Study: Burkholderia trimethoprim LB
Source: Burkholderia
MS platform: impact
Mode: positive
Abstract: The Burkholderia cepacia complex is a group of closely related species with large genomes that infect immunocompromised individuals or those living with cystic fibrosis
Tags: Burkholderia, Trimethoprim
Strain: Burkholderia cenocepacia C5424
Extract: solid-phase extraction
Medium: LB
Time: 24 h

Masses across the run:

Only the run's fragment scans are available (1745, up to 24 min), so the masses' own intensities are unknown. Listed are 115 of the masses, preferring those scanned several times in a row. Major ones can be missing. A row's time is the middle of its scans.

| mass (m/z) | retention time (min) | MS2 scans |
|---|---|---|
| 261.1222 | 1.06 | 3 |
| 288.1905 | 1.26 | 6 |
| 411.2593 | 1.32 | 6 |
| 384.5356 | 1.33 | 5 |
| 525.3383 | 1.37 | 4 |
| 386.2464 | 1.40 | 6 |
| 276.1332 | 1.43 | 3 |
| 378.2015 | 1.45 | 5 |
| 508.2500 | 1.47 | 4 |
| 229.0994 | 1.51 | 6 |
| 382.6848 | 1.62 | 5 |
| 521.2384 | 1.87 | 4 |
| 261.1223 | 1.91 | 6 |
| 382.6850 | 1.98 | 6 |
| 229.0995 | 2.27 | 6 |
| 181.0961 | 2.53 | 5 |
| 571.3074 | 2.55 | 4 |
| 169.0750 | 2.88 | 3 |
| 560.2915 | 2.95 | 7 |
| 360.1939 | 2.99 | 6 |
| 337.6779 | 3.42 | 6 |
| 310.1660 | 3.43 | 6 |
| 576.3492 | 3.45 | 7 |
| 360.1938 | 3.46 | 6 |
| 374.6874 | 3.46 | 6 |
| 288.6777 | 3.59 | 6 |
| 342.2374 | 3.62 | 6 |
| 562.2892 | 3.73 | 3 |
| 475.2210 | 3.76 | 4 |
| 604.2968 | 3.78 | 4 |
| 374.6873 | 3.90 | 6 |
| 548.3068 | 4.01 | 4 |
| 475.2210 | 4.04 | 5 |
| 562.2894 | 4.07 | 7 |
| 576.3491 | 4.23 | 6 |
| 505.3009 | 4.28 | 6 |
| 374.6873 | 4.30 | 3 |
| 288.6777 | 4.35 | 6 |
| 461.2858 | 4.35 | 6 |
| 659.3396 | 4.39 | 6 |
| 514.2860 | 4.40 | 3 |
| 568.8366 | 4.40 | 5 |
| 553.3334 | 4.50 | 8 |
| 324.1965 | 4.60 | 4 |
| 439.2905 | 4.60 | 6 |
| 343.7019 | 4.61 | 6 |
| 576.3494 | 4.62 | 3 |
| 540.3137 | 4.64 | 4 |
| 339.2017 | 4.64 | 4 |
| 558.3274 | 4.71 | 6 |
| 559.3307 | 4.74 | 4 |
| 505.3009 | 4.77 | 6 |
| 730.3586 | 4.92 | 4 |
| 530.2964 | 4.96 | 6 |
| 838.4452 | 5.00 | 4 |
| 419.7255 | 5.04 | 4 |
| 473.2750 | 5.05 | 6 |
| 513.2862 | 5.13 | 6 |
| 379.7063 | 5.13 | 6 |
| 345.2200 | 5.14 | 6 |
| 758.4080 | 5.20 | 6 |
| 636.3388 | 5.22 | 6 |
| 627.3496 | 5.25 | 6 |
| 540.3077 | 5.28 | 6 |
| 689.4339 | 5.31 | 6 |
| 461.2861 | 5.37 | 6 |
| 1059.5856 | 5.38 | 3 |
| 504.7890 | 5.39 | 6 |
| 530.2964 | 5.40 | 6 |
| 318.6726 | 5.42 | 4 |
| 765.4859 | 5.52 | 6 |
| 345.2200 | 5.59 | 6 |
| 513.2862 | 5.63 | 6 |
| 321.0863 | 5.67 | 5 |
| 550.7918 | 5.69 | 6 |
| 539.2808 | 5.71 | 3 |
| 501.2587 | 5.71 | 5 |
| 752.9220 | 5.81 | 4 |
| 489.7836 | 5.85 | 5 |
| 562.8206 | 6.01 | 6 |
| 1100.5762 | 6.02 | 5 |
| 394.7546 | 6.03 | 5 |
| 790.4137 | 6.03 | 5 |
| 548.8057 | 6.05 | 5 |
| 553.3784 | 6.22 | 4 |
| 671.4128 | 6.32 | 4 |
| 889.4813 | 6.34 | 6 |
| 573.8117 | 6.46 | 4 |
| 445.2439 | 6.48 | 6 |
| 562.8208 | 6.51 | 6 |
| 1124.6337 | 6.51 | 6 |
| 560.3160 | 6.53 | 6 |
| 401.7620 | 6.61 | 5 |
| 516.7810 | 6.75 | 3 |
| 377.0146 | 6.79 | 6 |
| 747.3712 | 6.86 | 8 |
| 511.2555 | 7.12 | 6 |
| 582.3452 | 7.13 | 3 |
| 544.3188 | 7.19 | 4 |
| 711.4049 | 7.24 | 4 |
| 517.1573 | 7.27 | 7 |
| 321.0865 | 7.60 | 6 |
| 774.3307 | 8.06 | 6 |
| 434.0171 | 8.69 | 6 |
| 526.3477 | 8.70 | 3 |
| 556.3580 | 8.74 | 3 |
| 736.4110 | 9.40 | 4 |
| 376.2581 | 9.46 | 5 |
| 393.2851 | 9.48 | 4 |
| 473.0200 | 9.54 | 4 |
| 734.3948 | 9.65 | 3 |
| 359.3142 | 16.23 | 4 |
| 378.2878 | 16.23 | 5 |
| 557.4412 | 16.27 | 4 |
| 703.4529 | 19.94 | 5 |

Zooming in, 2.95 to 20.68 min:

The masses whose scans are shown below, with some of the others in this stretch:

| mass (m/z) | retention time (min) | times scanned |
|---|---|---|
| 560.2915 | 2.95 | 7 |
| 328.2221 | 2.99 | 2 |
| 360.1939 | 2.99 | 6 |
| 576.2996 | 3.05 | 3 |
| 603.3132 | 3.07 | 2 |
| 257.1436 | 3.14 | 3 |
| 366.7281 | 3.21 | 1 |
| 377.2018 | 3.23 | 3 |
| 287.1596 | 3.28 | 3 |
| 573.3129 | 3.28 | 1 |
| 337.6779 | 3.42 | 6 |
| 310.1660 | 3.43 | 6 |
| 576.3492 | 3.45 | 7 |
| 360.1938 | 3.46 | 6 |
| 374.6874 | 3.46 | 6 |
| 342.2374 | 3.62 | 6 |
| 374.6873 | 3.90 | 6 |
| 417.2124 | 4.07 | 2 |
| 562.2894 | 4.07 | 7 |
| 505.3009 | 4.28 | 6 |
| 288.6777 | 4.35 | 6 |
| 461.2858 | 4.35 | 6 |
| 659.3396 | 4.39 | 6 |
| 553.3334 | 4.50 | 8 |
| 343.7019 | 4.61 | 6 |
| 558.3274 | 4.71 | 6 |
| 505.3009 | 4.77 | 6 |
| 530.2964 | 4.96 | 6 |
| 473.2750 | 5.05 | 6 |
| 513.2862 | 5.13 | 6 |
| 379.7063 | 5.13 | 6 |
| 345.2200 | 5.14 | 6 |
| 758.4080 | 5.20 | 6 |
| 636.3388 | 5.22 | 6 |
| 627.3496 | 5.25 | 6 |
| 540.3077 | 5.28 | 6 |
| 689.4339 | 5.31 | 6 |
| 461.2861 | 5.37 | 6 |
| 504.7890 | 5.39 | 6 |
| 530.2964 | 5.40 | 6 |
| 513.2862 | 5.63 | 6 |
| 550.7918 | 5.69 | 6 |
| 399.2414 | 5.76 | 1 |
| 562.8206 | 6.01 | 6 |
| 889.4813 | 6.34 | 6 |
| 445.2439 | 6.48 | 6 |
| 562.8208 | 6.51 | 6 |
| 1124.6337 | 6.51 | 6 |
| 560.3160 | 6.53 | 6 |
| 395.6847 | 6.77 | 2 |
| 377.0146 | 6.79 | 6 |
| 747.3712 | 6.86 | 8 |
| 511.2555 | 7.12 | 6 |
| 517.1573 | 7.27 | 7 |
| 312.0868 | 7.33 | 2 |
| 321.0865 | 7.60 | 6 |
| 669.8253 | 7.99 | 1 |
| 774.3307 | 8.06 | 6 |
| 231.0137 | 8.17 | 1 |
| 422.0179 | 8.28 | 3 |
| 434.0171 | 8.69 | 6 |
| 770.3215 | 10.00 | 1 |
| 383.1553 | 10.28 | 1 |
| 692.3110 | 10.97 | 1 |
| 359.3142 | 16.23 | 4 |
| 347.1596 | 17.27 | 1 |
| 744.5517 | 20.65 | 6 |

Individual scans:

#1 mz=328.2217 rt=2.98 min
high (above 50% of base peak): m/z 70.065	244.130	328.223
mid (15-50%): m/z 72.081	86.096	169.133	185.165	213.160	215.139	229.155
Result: C16H30N3O4+; most likely C16H29N3O4 as [M+H]+. No structure assigned. Estimated probability 0.98.
Peaks: m/z 328.223 C16H30N3O4+ (precursor) | m/z 244.130 C10H18N3O4+ (loss of C6H12) | m/z 229.155 C11H21N2O3+ (loss of C5H9NO) | m/z 215.139 C10H19N2O3+ | m/z 213.160 C11H21N2O2+ | m/z 185.165 C10H21N2O+ | m/z 169.133 C9H17N2O+ | m/z 86.096 C5H12N+ | m/z 72.081 C4H10N+ | m/z 70.065 C4H8N+
Possible structures for C16H29N3O4 [M+H]+ (probability): Ile-Pro-Val, CCC(C)C(N)C(=O)N1CCCC1C(=O)NC(C(=O)O)C(C)C (0.13) | Leu-Pro-Val, CC(C)CC(N)C(=O)N1CCCC1C(=O)NC(C(=O)O)C(C)C (0.03) | none of these (0.84)

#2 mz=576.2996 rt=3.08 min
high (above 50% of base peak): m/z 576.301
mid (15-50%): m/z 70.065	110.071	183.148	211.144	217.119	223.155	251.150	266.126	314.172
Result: Best ion formula, uncertain: C23H42N7O10+. The call may need more than this one scan. Estimated probability 0.53.
Peaks: m/z 576.301 C23H42N7O10+ (precursor) | m/z 251.150 C12H19N4O2+ | m/z 223.155 C11H19N4O+ | m/z 217.119 C10H13N6+ | m/z 211.144 C11H19N2O2+ | m/z 183.148 C10H19N2O+ | m/z 110.071 C5H8N3+ | m/z 70.065 C4H8N+

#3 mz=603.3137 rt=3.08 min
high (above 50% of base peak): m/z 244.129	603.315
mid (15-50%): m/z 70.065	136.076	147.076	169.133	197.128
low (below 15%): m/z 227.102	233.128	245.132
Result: [M+H]+ of C29H42N6O8; probably CC(C)C(N)C(=O)N1CCCC1C(=O)NC(Cc1ccc(O)cc1)C(=O)N1CCCC1C(=O)NC(CCC(N)=O)C(=O)O or a near isomer. Estimated probability 0.79. Likely class: Polypeptides.
Peaks: m/z 603.315 C29H43N6O8+ (precursor) | m/z 244.129 C10H18N3O4+ | m/z 233.128 C13H17N2O2+ | m/z 197.128 C10H17N2O2+ | m/z 169.133 C9H17N2O+ | m/z 147.076 C5H11N2O3+ | m/z 136.076 C8H10NO+ | m/z 70.065 C4H8N+

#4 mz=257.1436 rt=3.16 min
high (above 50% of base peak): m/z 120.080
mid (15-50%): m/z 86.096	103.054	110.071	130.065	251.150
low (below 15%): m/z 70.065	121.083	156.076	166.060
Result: Fragments with one fitting formula: 120.080 C8H10N+, 86.096 C5H12N+, 70.065 C4H8N+. Possible markers: 120.080 (phenylalanine immonium), 86.096 (leucine or isoleucine immonium).

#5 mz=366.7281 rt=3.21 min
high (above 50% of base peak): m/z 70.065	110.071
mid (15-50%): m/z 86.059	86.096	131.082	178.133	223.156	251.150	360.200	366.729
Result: Fragments with one fitting formula: 86.096 C5H12N+, 86.059 C4H8NO+, 70.065 C4H8N+. Possible markers: 86.096 (leucine or isoleucine immonium), 70.065 (proline immonium).

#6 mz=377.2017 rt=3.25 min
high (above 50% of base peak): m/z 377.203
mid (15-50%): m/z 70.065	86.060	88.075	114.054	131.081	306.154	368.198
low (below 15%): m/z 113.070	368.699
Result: Fragments with one fitting formula: 131.081 C5H11N2O2+, 114.054 C5H8NO2+, 113.070 C5H9N2O+, 88.075 C4H10NO+, 86.060 C4H8NO+, 70.065 C4H8N+. Possible markers: 70.065 (proline immonium).

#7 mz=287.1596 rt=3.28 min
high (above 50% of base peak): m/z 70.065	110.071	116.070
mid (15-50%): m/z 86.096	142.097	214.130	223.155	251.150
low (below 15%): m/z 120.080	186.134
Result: C13H23N2O5+; most likely C13H22N2O5 as [M+H]+. No structure assigned. Estimated probability 0.73.
Peaks: m/z 120.080 C8H10N+ | m/z 116.070 C5H10NO2+ | m/z 86.096 C5H12N+ | m/z 70.065 C4H8N+

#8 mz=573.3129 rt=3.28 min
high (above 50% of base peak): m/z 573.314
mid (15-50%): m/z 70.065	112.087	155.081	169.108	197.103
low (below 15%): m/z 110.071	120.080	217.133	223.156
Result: Elutes with scan 7, and the two masses fit one molecule, C13H22N2O5, as [M+H]+ there and [2M+H]+ here. Without that clue: Tentatively NC(N)=NCCCC(N)C(=O)NCC(=O)N1CCCC1C(=O)NC(Cc1ccccc1)C(=O)N1CCCC1C(=O)O or a related isomer (C27H40N8O6, [M+H]+). Estimated probability 0.52.
Peaks: m/z 573.314 C27H41N8O6+ (precursor) | m/z 223.156 C11H19N4O+ | m/z 217.133 C13H17N2O+ | m/z 169.108 C7H13N4O+ | m/z 155.081 C7H11N2O2+ | m/z 120.080 C8H10N+ | m/z 112.087 C5H10N3+ | m/z 110.071 C5H8N3+ | m/z 70.065 C4H8N+

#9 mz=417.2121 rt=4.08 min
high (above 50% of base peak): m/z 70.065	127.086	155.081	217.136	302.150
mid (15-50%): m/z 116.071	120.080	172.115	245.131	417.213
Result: C21H29N4O5+; most likely C21H28N4O5 as [M+H]+. No structure assigned. Estimated probability 0.74.
Peaks: m/z 417.213 C21H29N4O5+ (precursor) | m/z 245.131 C19H17+ | m/z 155.081 C7H11N2O2+ | m/z 127.086 C6H11N2O+ | m/z 120.080 C8H10N+ | m/z 116.071 C5H10NO2+ | m/z 70.065 C4H8N+
Possible structures for C21H28N4O5 [M+H]+ (probability): NCC(=O)N1CCCC1C(=O)NC(Cc1ccccc1)C(=O)N1CCCC1C(=O)O (in silico) (0.12) | O=C(CNC(=O)C1CCCN1)NC(Cc1ccccc1)C(=O)N1CCCC1C(=O)O (in silico) (0.03) | none of these (0.85)

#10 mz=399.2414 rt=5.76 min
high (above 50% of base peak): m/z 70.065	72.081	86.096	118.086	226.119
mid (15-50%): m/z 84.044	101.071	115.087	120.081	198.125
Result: Fragments with one fitting formula: 120.081 C8H10N+, 118.086 C5H12NO2+, 115.087 C5H11N2O+, 101.071 C4H9N2O+, 86.096 C5H12N+, 84.044 C4H6NO+, 72.081 C4H10N+, 70.065 C4H8N+. Possible markers: 120.081 (phenylalanine immonium), 86.096 (leucine or isoleucine immonium), 84.044 (glutamate or glutamine fragment).

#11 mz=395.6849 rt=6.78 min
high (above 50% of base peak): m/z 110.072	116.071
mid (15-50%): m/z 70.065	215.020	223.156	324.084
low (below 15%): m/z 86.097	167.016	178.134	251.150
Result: Fragments with one fitting formula: 116.071 C5H10NO2+, 86.097 C5H12N+, 70.065 C4H8N+. Possible markers: 70.065 (proline immonium).

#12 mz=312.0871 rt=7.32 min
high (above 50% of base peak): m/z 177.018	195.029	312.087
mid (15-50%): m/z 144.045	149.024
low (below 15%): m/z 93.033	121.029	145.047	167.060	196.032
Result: C17H14NO5+; most likely C17H13NO5 as [M+H]+. No structure assigned. Estimated probability 0.92.
Peaks: m/z 312.087 C17H14NO5+ (precursor) | m/z 195.029 C9H7O5+ | m/z 177.018 C9H5O4+ | m/z 149.024 C8H5O3+ | m/z 144.045 C9H6NO+ | m/z 121.029 C7H5O2+ | m/z 93.033 C6H5O+

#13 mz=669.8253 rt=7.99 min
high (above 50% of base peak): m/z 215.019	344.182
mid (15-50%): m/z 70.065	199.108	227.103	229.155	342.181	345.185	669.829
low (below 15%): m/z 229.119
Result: Fragments with one fitting formula: 70.065 C4H8N+. Possible markers: 70.065 (proline immonium).

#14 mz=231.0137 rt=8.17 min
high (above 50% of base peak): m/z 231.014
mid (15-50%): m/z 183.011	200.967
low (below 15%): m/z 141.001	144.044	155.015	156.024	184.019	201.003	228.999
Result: Formula C9H10O3S2 ([M+H]+), rings plus double bonds: 5. No structure assigned.
Peaks: m/z 231.014 C9H11O3S2+ (precursor) | m/z 201.003 C8H9O2S2+ (loss of CH2O) | m/z 200.967 C7H5O3S2+ (loss of C2H6) | m/z 184.019 C8H8O3S+• | m/z 183.011 C8H7O3S+ (loss of CH4S) | m/z 156.024 C7H8O2S+• | m/z 155.015 C7H7O2S+ (loss of C2H4OS) | m/z 141.001 C6H5O2S+ (loss of C3H6OS)

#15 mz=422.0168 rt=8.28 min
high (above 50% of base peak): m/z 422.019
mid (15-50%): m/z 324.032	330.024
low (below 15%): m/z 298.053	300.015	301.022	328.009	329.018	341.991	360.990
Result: C15H7ClF2N7O4+ fits the precursor's mass; [M+H]+ of C15H6ClF2N7O4. Structure not assigned.
Peaks: m/z 422.019 C15H7ClF2N7O4+ (precursor) | m/z 330.024 C13H7ClN6O3+• | m/z 298.053 C14H6F2N5O+

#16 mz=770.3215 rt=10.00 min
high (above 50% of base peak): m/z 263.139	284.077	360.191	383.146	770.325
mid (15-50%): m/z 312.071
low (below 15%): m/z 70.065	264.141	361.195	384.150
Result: Fragments with one fitting formula: 70.065 C4H8N+.

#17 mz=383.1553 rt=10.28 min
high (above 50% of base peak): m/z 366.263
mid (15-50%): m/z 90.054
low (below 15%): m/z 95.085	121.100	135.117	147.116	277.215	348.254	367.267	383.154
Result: Fragments with one fitting formula: 147.116 C11H15+, 135.117 C10H15+, 121.100 C9H13+, 95.085 C7H11+, 90.054 C3H8NO2+.

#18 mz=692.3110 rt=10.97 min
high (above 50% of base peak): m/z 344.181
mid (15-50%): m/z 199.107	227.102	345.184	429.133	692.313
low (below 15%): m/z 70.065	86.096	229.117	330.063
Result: Fragments with one fitting formula: 86.096 C5H12N+, 70.065 C4H8N+.

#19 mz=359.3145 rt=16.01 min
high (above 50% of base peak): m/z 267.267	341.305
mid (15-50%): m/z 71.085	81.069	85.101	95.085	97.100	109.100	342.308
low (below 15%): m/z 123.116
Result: Level 3: C21H42O4 | [M+H]+ | MG 18:0 or isomer. (monoacylglycerol).
Peaks: m/z 341.305 C21H41O3+ (loss of H2O) | m/z 267.267 C18H35O+ (loss of C3H8O3) | m/z 123.116 C9H15+ | m/z 109.100 C8H13+ | m/z 97.100 C7H13+ | m/z 95.085 C7H11+ | m/z 85.101 C6H13+ | m/z 81.069 C6H9+ | m/z 71.085 C5H11+

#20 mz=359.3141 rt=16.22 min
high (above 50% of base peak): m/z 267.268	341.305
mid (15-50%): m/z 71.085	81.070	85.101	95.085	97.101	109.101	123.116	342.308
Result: MG 18:0, C21H42O4, [M+H]+ (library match).
Peaks: m/z 341.305 C21H41O3+ (loss of H2O) | m/z 267.268 C18H35O+ (loss of C3H8O3) | m/z 123.116 C9H15+ | m/z 109.101 C8H13+ | m/z 97.101 C7H13+ | m/z 95.085 C7H11+ | m/z 85.101 C6H13+ | m/z 81.070 C6H9+ | m/z 71.085 C5H11+

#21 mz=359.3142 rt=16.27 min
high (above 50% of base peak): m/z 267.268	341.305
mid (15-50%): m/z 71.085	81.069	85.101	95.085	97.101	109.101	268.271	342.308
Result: [M+H]+ of C21H42O4. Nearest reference: MG 18:0; the fit is partial.
Peaks: m/z 341.305 C21H41O3+ (loss of H2O) | m/z 267.268 C18H35O+ (loss of C3H8O3) | m/z 109.101 C8H13+ | m/z 97.101 C7H13+ | m/z 95.085 C7H11+ | m/z 85.101 C6H13+ | m/z 81.069 C6H9+ | m/z 71.085 C5H11+

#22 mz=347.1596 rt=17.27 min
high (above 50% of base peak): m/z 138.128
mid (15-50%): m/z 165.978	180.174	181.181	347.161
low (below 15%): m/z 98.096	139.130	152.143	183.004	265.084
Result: N,N-Dicyclohexyl-2-benzothiazolesulfenamide, C19H26N2S2, [M+H]+, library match (level 2). SMILES c1ccc2sc(SN(C3CCCCC3)C3CCCCC3)nc2c1.
Peaks: m/z 347.161 C19H27N2S2+ (precursor) | m/z 265.084 C13H17N2S2+ (loss of C6H10) | m/z 183.004 C7H7N2S2+ | m/z 180.174 C12H22N+ | m/z 165.978 C7H4NS2+ | m/z 152.143 C10H18N+ | m/z 138.128 C9H16N+ | m/z 98.096 C6H12N+

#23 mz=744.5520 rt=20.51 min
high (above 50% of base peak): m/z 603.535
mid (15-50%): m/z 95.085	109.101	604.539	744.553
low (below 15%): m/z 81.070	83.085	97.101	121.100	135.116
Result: phosphatidylethanolamine; PE 36:2; C41H78NO8P; [M+H]+.
Peaks: m/z 744.553 C41H79NO8P+ (precursor) | m/z 603.535 C39H71O4+ | m/z 135.116 C10H15+ | m/z 121.100 C9H13+ | m/z 109.101 C8H13+ | m/z 97.101 C7H13+ | m/z 95.085 C7H11+ | m/z 83.085 C6H11+ | m/z 81.070 C6H9+

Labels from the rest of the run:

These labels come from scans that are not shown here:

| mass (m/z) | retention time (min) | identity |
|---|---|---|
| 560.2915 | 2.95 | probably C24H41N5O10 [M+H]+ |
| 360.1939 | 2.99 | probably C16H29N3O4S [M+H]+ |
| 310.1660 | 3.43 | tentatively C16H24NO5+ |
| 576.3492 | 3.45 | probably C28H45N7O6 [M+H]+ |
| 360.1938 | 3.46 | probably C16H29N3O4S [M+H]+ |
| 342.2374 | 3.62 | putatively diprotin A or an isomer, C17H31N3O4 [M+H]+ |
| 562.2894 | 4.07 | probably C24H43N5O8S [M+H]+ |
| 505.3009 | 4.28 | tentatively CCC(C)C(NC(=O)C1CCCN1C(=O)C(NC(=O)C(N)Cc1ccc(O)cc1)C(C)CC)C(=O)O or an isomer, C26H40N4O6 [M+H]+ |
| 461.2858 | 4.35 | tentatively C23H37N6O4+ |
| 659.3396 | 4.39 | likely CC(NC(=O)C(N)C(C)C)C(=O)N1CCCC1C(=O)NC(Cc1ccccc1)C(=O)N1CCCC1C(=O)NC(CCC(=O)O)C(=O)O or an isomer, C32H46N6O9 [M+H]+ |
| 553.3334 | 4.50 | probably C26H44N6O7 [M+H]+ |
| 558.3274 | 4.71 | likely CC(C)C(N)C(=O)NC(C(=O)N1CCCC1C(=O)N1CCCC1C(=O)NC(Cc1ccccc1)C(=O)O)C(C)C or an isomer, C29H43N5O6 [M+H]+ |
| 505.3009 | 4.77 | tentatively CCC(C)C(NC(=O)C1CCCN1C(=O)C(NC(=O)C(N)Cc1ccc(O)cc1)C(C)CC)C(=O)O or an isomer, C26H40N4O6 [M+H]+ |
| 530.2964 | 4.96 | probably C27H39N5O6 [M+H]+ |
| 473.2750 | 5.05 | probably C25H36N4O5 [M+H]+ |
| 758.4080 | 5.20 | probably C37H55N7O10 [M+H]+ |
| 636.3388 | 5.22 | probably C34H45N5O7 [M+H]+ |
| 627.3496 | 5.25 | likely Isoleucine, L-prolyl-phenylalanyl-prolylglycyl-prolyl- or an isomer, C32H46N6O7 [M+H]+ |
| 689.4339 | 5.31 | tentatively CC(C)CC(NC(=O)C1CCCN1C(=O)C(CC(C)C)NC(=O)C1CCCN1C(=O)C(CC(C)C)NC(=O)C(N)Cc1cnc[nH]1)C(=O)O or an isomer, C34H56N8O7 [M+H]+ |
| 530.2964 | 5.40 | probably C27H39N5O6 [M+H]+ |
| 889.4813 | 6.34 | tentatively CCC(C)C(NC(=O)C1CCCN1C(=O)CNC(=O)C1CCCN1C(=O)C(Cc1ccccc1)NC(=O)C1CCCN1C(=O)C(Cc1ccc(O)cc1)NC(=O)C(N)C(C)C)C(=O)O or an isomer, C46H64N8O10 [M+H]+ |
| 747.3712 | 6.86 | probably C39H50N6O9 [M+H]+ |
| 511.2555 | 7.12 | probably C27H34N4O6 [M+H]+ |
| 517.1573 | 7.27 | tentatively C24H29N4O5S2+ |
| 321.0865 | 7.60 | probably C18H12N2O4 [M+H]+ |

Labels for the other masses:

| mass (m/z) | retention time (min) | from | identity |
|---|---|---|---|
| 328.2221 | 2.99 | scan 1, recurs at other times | probably C16H29N3O4 [M+H]+ (perhaps background, or a peak's tail) |
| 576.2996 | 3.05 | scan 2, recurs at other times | tentatively C23H42N7O10+ (perhaps background, or a peak's tail) |
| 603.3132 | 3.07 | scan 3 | likely CC(C)C(N)C(=O)N1CCCC1C(=O)NC(Cc1ccc(O)cc1)C(=O)N1CCCC1C(=O)NC(CCC(N)=O)C(=O)O or an isomer, C29H42N6O8 [M+H]+ |
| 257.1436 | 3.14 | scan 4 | unassigned |
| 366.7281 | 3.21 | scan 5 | unassigned |
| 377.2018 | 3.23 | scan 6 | unassigned |
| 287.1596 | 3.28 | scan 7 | probably C13H22N2O5 [M+H]+ |
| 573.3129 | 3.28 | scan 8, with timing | tentatively NC(N)=NCCCC(N)C(=O)NCC(=O)N1CCCC1C(=O)NC(Cc1ccccc1)C(=O)N1CCCC1C(=O)O or an isomer, C27H40N8O6 [M+H]+, though it may just be [2M+H]+ of the molecule that gives 287.1596 (C13H22N2O5) |
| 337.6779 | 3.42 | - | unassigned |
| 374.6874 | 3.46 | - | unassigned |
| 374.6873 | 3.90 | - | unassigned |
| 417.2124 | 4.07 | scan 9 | probably C21H28N4O5 [M+H]+ |
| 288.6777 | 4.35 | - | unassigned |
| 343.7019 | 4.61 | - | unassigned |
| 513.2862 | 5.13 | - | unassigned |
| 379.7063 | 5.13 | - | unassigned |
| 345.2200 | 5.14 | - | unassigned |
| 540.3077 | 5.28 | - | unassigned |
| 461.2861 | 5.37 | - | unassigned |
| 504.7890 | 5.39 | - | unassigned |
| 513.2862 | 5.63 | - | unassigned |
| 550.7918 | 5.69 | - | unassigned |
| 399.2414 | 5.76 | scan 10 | unassigned |
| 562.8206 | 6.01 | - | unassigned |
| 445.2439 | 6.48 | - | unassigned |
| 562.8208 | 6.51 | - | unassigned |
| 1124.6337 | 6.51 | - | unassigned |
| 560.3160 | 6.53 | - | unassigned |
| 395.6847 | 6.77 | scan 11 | unassigned |
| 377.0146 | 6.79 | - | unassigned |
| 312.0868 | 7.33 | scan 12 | probably C17H13NO5 [M+H]+ |
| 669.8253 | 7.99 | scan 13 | unassigned |
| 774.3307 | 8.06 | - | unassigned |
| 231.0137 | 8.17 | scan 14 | probably C9H10O3S2 [M+H]+ |
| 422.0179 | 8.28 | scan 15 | probably C15H6ClF2N7O4 [M+H]+ |
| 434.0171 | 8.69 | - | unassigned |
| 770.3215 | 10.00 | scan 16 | unassigned |
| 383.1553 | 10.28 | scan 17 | unassigned |
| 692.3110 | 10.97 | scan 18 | unassigned |
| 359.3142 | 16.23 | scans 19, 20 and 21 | putatively MG 18:0, C21H42O4 [M+H]+ |
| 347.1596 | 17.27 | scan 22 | putatively N,N-Dicyclohexyl-2-benzothiazolesulfenamide, C19H26N2S2 [M+H]+ |
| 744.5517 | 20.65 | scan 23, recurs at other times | PE 36:2, C41H78NO8P [M+H]+ (perhaps background, or a peak's tail) |